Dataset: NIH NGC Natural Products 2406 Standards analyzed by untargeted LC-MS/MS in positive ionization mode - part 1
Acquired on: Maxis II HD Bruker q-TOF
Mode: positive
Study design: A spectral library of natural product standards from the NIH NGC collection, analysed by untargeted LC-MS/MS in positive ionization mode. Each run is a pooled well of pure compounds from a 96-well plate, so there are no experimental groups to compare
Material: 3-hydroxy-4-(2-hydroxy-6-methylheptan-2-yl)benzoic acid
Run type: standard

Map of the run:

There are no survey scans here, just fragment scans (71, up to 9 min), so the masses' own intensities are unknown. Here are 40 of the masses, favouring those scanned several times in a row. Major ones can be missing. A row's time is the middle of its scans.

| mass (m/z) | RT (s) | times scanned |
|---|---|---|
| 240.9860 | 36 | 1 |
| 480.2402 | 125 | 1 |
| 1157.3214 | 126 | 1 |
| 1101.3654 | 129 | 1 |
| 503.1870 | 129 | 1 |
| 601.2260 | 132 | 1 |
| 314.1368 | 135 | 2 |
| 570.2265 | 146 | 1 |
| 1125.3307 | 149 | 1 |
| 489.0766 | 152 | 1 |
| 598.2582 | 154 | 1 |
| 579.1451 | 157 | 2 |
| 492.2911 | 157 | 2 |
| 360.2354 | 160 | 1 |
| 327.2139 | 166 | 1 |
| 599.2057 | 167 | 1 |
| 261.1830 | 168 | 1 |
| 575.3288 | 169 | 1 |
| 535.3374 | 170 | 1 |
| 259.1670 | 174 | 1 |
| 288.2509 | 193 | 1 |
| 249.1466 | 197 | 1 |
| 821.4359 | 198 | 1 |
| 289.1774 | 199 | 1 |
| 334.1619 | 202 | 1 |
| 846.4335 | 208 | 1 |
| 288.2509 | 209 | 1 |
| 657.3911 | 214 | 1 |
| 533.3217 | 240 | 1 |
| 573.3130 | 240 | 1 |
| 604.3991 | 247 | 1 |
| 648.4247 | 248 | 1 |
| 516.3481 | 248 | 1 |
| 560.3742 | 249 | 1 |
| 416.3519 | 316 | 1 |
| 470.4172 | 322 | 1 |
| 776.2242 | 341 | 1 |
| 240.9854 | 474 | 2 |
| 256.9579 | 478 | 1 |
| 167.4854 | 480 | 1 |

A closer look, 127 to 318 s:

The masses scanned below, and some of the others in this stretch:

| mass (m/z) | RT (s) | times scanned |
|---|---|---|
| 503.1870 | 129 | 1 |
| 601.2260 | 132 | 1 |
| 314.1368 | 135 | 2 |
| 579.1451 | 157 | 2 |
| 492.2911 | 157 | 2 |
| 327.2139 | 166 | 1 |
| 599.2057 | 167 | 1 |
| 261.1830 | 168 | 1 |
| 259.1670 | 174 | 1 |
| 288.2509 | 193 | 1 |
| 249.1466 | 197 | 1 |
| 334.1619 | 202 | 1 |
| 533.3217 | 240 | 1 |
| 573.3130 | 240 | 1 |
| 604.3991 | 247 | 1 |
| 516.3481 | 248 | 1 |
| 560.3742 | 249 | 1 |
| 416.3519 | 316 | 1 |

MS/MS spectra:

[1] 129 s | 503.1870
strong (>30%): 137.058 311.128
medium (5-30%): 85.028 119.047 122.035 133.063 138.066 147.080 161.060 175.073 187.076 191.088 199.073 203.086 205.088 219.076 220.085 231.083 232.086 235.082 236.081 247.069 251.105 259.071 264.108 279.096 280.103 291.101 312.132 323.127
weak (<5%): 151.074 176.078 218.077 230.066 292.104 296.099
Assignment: [M+H-H2O]+ of C26H32O11; a weak lead is Dehydrodiconiferyl alcohol 4-O-beta-D-glucopyranoside, COc1cc(C2Oc3c(OC)cc(C=CCO)cc3C2CO)ccc1OC1OC(CO)C(O)C(O)C1O or something close to it. Class: 2-arylbenzofuran flavonoids.
Peak formulas, by exact mass:
85.028 C4H5O2+
133.063 C9H9O+
137.058 C8H9O2+
147.080 C10H11O+
151.074 C9H11O2+
161.060 C10H9O2+
175.073 C11H11O2+
187.076 C12H11O2+
191.088 C15H11+
199.073 C13H11O2+
203.086 C16H11+
205.088 C12H13O3+
231.083 C17H11O+
235.082 C9H15O7+
247.069 C6H15O10+
251.105 C17H15O2+
291.101 C19H15O3+
311.128 C19H19O4+
323.127 C20H19O4+

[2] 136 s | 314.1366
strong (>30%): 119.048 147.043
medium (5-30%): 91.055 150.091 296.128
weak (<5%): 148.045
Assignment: Likely formula C18H19NO4 ([M+H]+, ion C18H20NO4+).
Peak formulas, by exact mass:
91.055 C7H7+
119.048 C8H7O+
147.043 C9H7O2+
150.091 C9H12NO+
296.128 C18H18NO3+

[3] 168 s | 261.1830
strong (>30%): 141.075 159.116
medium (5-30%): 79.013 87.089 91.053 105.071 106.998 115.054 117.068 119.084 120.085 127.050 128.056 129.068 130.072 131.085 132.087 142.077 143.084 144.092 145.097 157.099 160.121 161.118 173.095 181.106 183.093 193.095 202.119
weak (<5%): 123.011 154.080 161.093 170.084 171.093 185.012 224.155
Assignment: Best ion formula, uncertain: C17H25O2+.
Peak formulas, by exact mass:
91.053 C7H7+
105.071 C8H9+
115.054 C9H7+
119.084 C9H11+
131.085 C10H11+
143.084 C11H11+
159.116 C12H15+
173.095 C12H13O+
Possible structures for C17H24O2 [M+H]+ (probability):
CCOC(=O)C(C)C1CCCc2c(C)ccc(C)c21, p=0.15
something else, p=0.85

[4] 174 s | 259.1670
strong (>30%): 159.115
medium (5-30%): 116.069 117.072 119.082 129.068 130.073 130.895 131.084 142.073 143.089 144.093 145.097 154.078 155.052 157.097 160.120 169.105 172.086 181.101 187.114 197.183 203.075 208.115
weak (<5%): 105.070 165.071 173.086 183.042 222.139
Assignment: The ion is C17H23O2+. Class: Prenol lipids.
Peak formulas, by exact mass:
105.070 C8H9+
117.072 C9H9+
131.084 C10H11+
159.115 C12H15+
181.101 C14H13+

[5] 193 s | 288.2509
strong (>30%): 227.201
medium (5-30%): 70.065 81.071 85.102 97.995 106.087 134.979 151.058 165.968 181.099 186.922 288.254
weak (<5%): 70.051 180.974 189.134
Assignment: Likely Lauryl diethanolamide, CCCCCCCCCCCC(=O)N(CCO)CCO or a close isomer (C16H33NO3, [M+H]+).
Peak formulas, by exact mass:
70.065 C4H8N+
81.071 C6H9+
85.102 C6H13+
106.087 C4H12NO2+
227.201 C14H27O2+
288.254 precursor
Possible structures for C16H33NO3 [M+H]+ (probability):
Lauryl diethanolamide, CCCCCCCCCCCC(=O)N(CCO)CCO, p=0.34
something else, p=0.66

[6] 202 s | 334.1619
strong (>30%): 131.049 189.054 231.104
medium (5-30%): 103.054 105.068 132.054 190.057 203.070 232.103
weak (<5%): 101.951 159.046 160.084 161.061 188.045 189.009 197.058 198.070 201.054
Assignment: Likely formula C18H23NO5 ([M+H]+, ion C18H24NO5+).
Peak formulas, by exact mass:
103.054 C8H7+
131.049 C9H7O+
159.046 C10H7O2+
161.061 C10H9O2+
189.054 C11H9O3+
201.054 C12H9O3+
203.070 C12H11O3+

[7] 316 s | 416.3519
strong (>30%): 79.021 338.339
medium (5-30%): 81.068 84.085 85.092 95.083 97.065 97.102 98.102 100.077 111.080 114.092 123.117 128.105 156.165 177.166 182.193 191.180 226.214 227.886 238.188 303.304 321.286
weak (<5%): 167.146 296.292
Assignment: Best ion formula, uncertain: C27H46NO2+. This scan alone may not settle the call. Much of the strong signal is not assigned to this ion.

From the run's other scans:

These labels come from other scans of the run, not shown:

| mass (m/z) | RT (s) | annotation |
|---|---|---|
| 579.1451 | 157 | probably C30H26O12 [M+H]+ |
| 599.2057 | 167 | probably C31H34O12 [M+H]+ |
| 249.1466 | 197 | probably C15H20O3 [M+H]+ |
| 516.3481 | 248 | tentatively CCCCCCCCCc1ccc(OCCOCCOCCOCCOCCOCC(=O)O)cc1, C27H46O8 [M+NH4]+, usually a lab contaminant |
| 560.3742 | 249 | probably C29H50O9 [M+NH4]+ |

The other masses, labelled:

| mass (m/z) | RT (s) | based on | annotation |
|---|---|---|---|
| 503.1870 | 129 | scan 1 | tentatively Dehydrodiconiferyl alcohol 4-O-beta-D-glucopyranoside or an isomer, C26H32O11 [M+H-H2O]+ |
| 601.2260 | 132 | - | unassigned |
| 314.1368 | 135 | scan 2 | probably C18H19NO4 [M+H]+ |
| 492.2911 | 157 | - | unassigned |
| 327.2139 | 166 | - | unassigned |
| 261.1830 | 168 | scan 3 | tentatively C17H25O2+ |
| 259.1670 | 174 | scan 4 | C17H23O2+ |
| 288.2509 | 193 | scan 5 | likely Lauryl diethanolamide or an isomer, C16H33NO3 [M+H]+, usually a lab contaminant |
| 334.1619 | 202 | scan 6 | probably C18H23NO5 [M+H]+ |
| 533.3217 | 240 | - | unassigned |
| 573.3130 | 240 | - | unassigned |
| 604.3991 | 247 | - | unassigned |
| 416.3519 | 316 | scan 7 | tentatively C27H46NO2+ (the spectrum may be mixed) |